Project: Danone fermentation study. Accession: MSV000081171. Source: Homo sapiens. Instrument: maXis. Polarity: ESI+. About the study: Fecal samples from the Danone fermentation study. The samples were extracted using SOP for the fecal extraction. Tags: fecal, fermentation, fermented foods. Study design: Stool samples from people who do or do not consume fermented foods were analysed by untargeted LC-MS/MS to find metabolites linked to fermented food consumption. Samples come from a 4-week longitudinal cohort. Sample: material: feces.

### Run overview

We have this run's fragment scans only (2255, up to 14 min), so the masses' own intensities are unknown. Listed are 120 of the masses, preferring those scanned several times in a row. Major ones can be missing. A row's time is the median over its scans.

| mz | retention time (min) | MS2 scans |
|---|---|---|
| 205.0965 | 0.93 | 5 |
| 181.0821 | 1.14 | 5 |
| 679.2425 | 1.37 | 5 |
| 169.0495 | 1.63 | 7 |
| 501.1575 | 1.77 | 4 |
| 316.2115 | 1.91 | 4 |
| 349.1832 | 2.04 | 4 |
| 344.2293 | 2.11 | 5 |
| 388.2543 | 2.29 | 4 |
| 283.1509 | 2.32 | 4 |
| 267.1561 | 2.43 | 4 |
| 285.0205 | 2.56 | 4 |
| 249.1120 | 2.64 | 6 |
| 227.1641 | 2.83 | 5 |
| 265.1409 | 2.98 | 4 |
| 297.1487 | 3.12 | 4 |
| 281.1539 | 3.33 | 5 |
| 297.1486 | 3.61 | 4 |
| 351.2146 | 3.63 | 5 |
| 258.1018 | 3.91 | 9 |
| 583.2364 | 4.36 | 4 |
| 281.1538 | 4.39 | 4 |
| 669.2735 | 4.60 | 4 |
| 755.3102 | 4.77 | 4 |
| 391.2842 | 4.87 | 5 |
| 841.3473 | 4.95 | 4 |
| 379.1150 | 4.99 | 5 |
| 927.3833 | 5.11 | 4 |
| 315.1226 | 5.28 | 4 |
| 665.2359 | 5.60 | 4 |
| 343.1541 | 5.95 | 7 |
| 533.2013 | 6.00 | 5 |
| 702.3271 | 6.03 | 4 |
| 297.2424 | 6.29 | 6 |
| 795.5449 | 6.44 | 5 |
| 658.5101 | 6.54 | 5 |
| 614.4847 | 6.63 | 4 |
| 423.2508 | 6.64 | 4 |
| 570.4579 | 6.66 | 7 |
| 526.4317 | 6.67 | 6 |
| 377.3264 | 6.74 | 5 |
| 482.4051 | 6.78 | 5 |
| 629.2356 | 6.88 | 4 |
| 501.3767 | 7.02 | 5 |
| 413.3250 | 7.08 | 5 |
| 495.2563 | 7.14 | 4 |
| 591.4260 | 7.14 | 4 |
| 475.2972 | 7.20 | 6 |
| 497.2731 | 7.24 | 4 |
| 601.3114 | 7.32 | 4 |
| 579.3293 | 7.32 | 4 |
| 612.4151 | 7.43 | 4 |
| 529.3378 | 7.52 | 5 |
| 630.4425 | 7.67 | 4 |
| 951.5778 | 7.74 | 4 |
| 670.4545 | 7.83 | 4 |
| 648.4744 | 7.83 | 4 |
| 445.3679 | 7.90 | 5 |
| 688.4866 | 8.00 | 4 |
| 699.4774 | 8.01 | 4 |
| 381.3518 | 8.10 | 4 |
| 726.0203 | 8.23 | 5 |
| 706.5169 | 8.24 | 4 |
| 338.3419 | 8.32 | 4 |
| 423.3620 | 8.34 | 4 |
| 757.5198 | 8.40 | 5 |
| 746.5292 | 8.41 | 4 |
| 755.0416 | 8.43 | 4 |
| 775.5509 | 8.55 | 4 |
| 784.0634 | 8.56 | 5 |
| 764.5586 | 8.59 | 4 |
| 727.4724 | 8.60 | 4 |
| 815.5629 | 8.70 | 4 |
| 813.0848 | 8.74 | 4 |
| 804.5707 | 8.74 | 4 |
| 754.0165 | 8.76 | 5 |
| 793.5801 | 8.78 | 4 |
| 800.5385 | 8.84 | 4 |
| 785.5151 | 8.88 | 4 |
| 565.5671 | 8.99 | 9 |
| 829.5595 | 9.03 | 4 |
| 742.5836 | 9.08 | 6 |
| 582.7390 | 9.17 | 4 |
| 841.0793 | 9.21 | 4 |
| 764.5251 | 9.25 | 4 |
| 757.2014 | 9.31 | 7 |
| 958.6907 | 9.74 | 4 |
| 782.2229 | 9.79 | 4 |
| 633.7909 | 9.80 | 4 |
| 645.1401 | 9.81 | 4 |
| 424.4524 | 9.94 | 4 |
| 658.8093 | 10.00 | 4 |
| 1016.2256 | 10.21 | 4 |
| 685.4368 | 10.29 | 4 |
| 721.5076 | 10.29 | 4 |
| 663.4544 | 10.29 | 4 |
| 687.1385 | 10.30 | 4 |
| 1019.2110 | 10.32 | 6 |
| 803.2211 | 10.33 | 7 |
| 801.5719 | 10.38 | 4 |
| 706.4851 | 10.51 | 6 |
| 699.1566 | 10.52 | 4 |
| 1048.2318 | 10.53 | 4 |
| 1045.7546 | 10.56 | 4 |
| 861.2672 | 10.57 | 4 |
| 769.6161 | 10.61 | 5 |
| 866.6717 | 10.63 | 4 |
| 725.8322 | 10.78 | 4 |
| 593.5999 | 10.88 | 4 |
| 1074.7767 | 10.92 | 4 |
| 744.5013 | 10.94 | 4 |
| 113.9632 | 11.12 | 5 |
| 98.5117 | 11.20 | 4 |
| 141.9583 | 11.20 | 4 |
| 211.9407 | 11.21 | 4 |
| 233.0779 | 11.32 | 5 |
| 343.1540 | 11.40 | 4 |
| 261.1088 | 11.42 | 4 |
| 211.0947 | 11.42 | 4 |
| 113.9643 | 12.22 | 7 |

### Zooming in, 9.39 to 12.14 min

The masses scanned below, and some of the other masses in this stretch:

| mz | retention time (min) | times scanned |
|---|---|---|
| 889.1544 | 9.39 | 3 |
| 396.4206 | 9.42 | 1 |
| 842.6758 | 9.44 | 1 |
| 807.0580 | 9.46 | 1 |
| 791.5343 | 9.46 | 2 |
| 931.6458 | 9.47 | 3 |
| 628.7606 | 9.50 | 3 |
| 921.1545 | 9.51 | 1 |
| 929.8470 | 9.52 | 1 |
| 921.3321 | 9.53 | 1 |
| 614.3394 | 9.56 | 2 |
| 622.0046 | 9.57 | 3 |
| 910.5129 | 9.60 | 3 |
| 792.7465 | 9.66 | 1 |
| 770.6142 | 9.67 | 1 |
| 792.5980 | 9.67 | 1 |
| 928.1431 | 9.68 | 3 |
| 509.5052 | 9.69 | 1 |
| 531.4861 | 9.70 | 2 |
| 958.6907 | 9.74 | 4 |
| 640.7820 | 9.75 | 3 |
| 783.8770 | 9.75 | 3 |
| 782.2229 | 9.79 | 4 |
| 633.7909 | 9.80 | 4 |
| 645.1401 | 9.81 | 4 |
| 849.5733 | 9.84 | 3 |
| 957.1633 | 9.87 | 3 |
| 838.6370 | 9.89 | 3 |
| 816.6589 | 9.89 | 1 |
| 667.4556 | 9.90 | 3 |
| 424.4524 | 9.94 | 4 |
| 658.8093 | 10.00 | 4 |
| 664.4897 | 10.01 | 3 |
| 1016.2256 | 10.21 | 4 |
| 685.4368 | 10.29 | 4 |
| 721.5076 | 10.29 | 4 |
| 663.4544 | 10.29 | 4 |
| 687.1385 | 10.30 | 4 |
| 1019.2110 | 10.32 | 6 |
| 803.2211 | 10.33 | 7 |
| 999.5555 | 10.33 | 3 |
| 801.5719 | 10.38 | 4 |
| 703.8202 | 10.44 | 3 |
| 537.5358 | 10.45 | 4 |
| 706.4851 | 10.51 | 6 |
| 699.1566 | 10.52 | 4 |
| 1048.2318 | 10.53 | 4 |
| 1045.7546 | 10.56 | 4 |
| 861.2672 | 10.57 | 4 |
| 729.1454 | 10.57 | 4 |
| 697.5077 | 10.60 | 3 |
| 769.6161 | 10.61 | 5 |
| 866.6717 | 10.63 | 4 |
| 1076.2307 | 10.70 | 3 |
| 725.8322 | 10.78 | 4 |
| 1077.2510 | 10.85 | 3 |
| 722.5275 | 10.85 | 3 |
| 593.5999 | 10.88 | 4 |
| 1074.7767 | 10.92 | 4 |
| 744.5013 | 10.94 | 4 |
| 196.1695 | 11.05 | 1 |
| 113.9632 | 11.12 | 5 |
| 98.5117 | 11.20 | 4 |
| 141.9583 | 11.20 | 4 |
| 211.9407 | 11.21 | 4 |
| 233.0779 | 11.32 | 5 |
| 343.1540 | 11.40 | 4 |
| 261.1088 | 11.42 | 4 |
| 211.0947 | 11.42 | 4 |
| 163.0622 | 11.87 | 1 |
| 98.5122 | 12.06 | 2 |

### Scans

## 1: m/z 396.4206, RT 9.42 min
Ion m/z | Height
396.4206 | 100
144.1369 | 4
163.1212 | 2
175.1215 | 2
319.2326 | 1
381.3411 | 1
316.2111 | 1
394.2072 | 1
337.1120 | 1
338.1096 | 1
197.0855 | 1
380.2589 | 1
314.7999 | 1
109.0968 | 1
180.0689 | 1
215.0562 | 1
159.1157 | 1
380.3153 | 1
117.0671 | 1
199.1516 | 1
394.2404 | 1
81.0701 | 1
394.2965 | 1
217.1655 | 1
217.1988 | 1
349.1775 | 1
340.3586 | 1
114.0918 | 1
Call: Ion formula probably C26H54NO+. This scan alone may not settle the call.

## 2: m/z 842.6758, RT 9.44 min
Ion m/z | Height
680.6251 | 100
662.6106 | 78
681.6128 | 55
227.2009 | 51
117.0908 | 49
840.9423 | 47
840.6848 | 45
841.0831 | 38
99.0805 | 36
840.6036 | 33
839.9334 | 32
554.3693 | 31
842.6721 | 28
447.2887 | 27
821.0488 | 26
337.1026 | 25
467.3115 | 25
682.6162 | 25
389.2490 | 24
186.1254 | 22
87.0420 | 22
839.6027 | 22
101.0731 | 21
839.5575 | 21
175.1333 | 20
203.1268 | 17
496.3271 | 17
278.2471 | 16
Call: Ion formula C48H92NO10+; adduct and structure open. This scan alone may not settle the call.

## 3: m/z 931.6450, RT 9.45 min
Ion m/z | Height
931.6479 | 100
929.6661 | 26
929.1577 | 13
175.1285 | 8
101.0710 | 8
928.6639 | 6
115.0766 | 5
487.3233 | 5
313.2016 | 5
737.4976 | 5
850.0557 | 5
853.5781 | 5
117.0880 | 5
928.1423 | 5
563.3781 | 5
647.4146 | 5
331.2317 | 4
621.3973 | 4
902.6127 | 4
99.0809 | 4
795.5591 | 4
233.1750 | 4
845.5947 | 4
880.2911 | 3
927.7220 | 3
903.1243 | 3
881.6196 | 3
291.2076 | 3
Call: By mass alone: 101.0710 C4H9N2O+, 99.0809 C6H11O+.

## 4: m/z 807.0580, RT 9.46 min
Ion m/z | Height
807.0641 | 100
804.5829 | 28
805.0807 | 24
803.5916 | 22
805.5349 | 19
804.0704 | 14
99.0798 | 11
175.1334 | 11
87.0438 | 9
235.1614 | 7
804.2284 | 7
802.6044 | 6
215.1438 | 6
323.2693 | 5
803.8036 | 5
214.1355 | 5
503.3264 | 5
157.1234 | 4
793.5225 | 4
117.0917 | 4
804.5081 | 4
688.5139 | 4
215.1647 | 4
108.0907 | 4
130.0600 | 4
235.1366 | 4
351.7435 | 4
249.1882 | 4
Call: By mass alone: 117.0917 C6H13O2+, 87.0438 C4H7O2+.

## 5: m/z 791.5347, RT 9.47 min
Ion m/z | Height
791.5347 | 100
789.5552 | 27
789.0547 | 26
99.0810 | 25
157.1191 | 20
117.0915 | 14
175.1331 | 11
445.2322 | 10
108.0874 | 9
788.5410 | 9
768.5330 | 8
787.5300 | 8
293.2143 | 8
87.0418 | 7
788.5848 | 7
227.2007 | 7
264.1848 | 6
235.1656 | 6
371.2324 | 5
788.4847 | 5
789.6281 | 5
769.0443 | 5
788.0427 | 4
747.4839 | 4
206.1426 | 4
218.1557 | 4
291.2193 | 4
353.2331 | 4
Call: By mass alone: 117.0915 C6H13O2+, 99.0810 C6H11O+.

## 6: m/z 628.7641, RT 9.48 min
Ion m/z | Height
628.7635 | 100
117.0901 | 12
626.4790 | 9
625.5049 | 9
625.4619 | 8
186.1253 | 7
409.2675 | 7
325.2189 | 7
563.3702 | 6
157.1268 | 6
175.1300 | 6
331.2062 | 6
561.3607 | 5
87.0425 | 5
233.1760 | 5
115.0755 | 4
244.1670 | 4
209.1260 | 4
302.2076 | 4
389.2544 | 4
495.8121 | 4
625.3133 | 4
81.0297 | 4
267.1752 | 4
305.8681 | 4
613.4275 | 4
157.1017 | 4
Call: Likely inorganic or metal-containing ion. This scan alone may not settle the call. Confidence 0.73.

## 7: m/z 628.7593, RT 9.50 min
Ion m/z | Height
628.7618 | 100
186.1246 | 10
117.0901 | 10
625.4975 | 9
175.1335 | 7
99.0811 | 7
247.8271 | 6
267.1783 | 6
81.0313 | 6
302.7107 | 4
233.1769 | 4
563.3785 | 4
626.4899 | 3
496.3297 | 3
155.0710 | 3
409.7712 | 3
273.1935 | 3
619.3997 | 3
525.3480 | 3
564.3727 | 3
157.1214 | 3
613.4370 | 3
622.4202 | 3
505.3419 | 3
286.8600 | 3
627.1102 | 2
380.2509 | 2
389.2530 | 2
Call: Likely inorganic or metal-containing ion. This scan alone may not settle the call. Confidence 0.73.

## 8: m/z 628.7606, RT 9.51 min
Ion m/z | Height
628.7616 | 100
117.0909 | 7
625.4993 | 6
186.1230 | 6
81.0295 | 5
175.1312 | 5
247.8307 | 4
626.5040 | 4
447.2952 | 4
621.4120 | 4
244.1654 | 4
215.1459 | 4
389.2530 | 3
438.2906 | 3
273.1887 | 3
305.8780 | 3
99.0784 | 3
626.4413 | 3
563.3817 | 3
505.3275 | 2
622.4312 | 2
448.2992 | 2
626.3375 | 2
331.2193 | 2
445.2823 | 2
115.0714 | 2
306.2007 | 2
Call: Likely inorganic or metal-containing ion. This scan alone may not settle the call. Confidence 0.78.

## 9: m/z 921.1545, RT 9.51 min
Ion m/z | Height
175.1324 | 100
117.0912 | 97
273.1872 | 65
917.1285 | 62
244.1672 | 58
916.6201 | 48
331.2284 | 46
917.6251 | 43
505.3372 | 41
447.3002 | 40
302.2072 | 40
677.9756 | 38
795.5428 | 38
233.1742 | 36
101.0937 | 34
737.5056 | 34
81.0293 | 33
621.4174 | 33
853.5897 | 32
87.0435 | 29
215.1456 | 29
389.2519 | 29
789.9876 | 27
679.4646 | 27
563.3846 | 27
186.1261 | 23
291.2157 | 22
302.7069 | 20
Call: By mass alone: 117.0912 C6H13O2+, 87.0435 C4H7O2+.

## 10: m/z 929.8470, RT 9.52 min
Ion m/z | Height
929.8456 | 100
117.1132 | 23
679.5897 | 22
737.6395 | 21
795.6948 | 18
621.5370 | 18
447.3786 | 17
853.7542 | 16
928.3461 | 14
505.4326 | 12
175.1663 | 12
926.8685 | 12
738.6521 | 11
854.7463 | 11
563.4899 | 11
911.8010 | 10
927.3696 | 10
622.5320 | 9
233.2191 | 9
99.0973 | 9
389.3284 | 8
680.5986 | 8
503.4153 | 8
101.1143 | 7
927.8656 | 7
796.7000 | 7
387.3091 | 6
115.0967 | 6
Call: By mass alone: 117.1132 C4H13N4+.

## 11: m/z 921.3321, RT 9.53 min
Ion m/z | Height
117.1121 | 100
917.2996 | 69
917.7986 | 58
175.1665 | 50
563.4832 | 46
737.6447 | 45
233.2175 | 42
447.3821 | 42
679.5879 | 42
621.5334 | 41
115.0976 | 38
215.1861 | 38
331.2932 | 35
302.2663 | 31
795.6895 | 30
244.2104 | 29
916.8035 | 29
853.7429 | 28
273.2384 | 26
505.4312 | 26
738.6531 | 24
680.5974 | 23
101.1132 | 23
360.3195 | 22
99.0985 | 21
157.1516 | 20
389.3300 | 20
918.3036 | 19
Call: By mass alone: 115.0976 C4H11N4+.

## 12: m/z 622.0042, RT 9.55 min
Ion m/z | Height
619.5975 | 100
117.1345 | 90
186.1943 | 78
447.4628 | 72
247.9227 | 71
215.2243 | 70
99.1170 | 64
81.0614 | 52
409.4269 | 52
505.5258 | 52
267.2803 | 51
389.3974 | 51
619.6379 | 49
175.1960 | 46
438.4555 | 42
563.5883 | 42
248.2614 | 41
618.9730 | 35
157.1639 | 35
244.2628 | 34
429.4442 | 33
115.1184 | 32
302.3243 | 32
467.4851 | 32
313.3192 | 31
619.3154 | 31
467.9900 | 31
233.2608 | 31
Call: By mass alone: 99.1170 C7H15+.

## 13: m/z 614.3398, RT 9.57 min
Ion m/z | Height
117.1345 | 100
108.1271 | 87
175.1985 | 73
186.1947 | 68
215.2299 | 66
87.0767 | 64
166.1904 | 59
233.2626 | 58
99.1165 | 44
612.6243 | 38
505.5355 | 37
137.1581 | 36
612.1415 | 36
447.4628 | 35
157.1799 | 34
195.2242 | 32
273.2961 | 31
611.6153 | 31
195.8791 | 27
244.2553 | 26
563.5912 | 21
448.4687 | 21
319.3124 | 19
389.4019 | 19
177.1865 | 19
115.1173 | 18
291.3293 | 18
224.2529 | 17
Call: By mass alone: 99.1165 C7H15+.

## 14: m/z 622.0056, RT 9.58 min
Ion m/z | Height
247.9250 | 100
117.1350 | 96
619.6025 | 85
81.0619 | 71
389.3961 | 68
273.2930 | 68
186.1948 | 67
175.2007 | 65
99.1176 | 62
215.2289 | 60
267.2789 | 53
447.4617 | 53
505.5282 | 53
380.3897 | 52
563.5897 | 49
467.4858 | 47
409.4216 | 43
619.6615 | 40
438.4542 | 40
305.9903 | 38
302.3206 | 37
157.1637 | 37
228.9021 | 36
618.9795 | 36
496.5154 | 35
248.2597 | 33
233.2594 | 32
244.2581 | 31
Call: By mass alone: 99.1176 C7H15+.

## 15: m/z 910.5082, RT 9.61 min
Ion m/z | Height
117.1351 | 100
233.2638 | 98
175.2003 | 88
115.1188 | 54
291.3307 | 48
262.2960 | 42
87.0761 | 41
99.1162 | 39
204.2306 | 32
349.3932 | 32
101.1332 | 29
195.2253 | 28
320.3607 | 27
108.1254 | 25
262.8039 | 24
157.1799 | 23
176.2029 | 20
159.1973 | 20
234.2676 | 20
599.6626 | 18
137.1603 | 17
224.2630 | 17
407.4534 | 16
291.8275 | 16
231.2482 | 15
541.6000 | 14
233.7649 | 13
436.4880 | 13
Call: By mass alone: 101.1332 C7H17+, 99.1162 C7H15+.

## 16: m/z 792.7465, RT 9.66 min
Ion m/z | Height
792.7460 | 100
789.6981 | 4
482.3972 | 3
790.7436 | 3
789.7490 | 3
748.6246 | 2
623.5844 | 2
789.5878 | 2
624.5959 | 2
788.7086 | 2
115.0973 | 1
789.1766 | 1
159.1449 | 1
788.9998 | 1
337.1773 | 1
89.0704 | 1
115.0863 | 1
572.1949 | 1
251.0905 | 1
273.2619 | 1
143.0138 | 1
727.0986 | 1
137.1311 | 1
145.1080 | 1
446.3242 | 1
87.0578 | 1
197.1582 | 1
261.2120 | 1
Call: By mass alone: 145.1080 C5H13N4O+, 115.0973 C4H11N4+, 115.0863 C5H11N2O+, 89.0704 C3H9N2O+.

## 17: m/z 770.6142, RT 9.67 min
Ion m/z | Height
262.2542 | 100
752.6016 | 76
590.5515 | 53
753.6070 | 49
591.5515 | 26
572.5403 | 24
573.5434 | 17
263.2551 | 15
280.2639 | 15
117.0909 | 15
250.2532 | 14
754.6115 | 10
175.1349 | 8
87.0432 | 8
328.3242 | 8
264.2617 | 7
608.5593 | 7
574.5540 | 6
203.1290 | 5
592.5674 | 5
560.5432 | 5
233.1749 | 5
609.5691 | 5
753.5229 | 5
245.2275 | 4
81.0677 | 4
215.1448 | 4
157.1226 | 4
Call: Ion formula C44H84NO9+; adduct and structure open. Confidence 0.99.
Peaks: 87.0432: C4H7O2+; 117.0909: C6H13O2+; 233.1749: C12H25O4+; 245.2275: C18H29+; 250.2532: C17H32N+; 280.2639: C18H34NO+; 572.5403: C38H70NO2+; 573.5434: C35H73O5+; 574.5540: C38H72NO2+; 590.5515: C38H72NO3+; 591.5515: C42H71O+; 592.5674: C38H74NO3+; 608.5593: C38H74NO4+; 752.6016: C44H82NO8+; 753.6070: C44H83NO8+•

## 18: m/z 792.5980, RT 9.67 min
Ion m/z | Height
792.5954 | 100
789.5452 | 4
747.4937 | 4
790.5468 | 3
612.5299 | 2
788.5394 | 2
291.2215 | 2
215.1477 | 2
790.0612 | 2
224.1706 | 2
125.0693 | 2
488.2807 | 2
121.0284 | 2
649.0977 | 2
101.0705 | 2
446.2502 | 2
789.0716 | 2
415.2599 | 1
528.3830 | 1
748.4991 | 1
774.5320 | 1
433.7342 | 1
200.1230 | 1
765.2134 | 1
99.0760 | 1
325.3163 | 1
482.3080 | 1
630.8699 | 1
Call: Ion formula probably C44H83NNaO9+. This ion alone may not settle the call.

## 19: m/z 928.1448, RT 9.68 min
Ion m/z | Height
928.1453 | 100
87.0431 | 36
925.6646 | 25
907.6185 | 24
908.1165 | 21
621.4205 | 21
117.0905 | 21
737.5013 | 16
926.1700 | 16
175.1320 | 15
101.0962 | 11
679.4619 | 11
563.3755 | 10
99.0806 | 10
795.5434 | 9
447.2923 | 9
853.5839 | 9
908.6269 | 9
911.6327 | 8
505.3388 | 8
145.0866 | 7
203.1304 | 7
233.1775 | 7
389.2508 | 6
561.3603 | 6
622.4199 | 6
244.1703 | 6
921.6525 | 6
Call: By mass alone: 145.0866 C7H13O3+, 101.0962 C6H13O+, 99.0806 C6H11O+, 87.0431 C4H7O2+.

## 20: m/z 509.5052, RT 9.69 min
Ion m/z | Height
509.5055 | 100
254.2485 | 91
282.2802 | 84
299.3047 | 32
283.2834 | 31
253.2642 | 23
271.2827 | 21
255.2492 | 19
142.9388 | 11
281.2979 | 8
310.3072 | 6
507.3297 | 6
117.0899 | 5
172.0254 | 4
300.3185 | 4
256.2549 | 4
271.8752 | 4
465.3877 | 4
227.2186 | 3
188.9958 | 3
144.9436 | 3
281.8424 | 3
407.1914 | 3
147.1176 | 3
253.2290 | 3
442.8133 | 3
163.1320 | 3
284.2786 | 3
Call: [M+H]+ of C32H64N2O2; a weak lead is N-[2-(tetradecanoylamino)ethyl]hexadecanamide, CCCCCCCCCCCCCCCC(=O)NCCNC(=O)CCCCCCCCCCCCC or something close to it. This scan alone may not settle the call. Confidence 0.56.
Peaks: 117.0899: C6H13O2+; 253.2642: C16H33N2+; 254.2485: C16H32NO+; 282.2802: C18H36NO+; 299.3047: C18H39N2O+; 509.5055: C32H65N2O2+ precursor

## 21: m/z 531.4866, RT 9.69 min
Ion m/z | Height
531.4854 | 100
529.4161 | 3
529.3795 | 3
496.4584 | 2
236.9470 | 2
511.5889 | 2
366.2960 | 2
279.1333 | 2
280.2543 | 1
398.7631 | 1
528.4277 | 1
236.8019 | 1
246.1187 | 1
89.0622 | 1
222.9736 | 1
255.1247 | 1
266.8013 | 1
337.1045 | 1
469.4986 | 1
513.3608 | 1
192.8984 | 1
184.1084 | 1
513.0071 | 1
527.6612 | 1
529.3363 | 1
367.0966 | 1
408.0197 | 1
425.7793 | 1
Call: Elutes with scan 20, and the two masses fit one molecule, C32H64N2O2, as [M+H]+ there and [M+Na]+ here. The ion is then C32H64N2NaO2+.

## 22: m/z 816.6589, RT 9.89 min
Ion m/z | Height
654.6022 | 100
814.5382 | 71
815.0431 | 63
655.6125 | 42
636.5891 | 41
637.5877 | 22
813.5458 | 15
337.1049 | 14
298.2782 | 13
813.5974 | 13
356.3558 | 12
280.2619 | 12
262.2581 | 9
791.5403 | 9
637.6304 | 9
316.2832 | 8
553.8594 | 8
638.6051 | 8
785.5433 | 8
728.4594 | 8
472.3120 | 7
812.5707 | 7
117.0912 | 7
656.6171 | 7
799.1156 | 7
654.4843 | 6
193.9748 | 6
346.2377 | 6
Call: Likely formula C46H89NO10 ([M+H]+, ion C46H90NO10+). Confidence 0.94. Likely class: Sphingolipids.
Peaks: 117.0912: C6H13O2+; 280.2619: C18H34NO+; 316.2832: C18H38NO3+; 346.2377: C21H32NO3+; 472.3120: C21H46NO10+; 636.5891: C40H78NO4+; 637.5877: C44H77O2+; 637.6304: C45H81O+; 638.6051: C40H80NO4+; 654.6022: C40H80NO5+

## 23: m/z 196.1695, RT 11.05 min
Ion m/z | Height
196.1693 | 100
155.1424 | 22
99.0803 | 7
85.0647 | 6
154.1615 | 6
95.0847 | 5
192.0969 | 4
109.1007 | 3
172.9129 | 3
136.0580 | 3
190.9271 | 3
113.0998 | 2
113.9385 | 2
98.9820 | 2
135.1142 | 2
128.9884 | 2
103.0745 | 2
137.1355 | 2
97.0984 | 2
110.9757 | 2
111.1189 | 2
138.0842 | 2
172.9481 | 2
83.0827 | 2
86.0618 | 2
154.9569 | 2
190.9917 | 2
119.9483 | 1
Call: Ion formula C12H22NO+; adduct and structure open. Confidence 0.95.
Peaks: 85.0647: C5H9O+; 95.0847: C7H11+; 99.0803: C6H11O+; 109.1007: C8H13+; 155.1424: C10H19O+; 196.1693: C12H22NO+ precursor

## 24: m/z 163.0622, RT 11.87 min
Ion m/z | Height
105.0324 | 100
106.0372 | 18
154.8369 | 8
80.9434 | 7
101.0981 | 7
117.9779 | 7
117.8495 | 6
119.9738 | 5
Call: Ion formula probably C7H7N4O+. This scan alone may not settle the call. Confidence 0.61.

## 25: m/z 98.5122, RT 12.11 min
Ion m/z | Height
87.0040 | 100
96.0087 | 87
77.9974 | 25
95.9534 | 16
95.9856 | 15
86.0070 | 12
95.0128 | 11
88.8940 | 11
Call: No confident match or formula.

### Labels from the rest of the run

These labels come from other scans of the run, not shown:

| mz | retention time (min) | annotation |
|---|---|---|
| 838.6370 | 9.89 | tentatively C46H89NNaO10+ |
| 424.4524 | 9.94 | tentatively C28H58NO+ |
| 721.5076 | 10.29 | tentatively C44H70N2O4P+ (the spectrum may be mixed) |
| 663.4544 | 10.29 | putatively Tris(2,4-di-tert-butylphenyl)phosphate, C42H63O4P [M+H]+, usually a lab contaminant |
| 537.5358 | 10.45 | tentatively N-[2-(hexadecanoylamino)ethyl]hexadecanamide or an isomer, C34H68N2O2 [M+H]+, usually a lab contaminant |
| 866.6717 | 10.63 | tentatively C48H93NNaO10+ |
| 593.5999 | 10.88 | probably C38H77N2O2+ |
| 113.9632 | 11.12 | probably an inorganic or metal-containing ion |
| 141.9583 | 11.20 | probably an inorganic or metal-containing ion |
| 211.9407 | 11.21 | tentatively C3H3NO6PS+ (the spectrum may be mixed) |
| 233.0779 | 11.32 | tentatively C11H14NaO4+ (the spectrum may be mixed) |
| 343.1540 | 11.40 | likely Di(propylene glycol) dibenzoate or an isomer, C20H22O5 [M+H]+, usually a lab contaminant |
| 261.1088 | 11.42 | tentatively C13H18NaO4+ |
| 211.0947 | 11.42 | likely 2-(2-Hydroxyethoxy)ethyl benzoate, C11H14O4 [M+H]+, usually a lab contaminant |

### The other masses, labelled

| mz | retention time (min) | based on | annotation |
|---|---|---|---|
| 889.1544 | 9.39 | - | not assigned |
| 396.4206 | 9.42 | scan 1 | tentatively C26H54NO+ |
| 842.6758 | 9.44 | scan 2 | probably C48H92NO10+ |
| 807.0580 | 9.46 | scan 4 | not assigned |
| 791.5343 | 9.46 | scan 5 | not assigned |
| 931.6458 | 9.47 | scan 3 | not assigned |
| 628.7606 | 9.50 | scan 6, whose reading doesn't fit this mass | not assigned |
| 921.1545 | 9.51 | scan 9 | not assigned |
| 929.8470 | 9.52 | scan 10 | not assigned |
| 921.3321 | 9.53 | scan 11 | not assigned |
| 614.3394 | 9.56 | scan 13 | not assigned |
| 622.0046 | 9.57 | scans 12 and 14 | not assigned |
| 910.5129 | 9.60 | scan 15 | not assigned |
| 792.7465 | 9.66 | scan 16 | not assigned |
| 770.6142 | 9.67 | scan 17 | C44H84NO9+ |
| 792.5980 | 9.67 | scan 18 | tentatively C44H83NNaO9+ |
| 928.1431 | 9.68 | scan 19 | not assigned |
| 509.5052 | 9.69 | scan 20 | tentatively N-[2-(tetradecanoylamino)ethyl]hexadecanamide or an isomer, C32H64N2O2 [M+H]+, usually a lab contaminant |
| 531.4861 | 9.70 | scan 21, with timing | probably [M+Na]+ of the molecule that gives 509.5052 (C32H64N2O2), usually a lab contaminant |
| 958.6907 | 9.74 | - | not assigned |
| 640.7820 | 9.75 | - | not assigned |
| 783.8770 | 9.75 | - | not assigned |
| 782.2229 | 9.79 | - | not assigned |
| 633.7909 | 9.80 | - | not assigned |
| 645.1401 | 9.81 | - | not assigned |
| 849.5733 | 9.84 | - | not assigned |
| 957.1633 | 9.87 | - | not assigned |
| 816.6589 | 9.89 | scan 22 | probably C46H89NO10 [M+H]+ |
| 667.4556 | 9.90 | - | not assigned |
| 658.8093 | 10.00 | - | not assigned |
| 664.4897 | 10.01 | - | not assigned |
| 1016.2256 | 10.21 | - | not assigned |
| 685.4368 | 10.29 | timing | probably [M+Na]+ of the molecule that gives 663.4544 (putatively Tris(2,4-di-tert-butylphenyl)phosphate), usually a lab contaminant |
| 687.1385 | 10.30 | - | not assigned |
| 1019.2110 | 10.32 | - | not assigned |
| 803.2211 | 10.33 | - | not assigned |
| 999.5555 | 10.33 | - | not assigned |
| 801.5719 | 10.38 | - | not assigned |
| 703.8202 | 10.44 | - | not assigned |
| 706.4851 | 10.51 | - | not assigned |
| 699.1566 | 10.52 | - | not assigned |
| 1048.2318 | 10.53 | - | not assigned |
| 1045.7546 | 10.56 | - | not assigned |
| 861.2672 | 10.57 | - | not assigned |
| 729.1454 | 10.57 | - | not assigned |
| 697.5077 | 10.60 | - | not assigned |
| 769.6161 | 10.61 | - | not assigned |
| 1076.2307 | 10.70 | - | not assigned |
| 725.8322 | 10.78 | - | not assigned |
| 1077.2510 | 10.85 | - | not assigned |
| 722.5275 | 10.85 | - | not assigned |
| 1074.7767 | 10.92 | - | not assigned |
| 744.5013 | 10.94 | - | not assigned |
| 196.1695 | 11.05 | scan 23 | C12H22NO+ |
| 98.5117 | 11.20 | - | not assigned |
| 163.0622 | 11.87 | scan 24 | tentatively C7H7N4O+ |
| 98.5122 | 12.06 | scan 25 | not assigned |

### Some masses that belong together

- At 9.69 min, 2 masses probably come from one molecule, tentatively N-[2-(tetradecanoylamino)ethyl]hexadecanamide or an isomer (C32H64N2O2), usually a lab contaminant: 509.5052 [M+H]+ and 531.4861 [M+Na]+.
- At 10.29 min, 2 masses probably come from one molecule, putatively Tris(2,4-di-tert-butylphenyl)phosphate (C42H63O4P), usually a lab contaminant: 663.4544 [M+H]+ and 685.4368 [M+Na]+.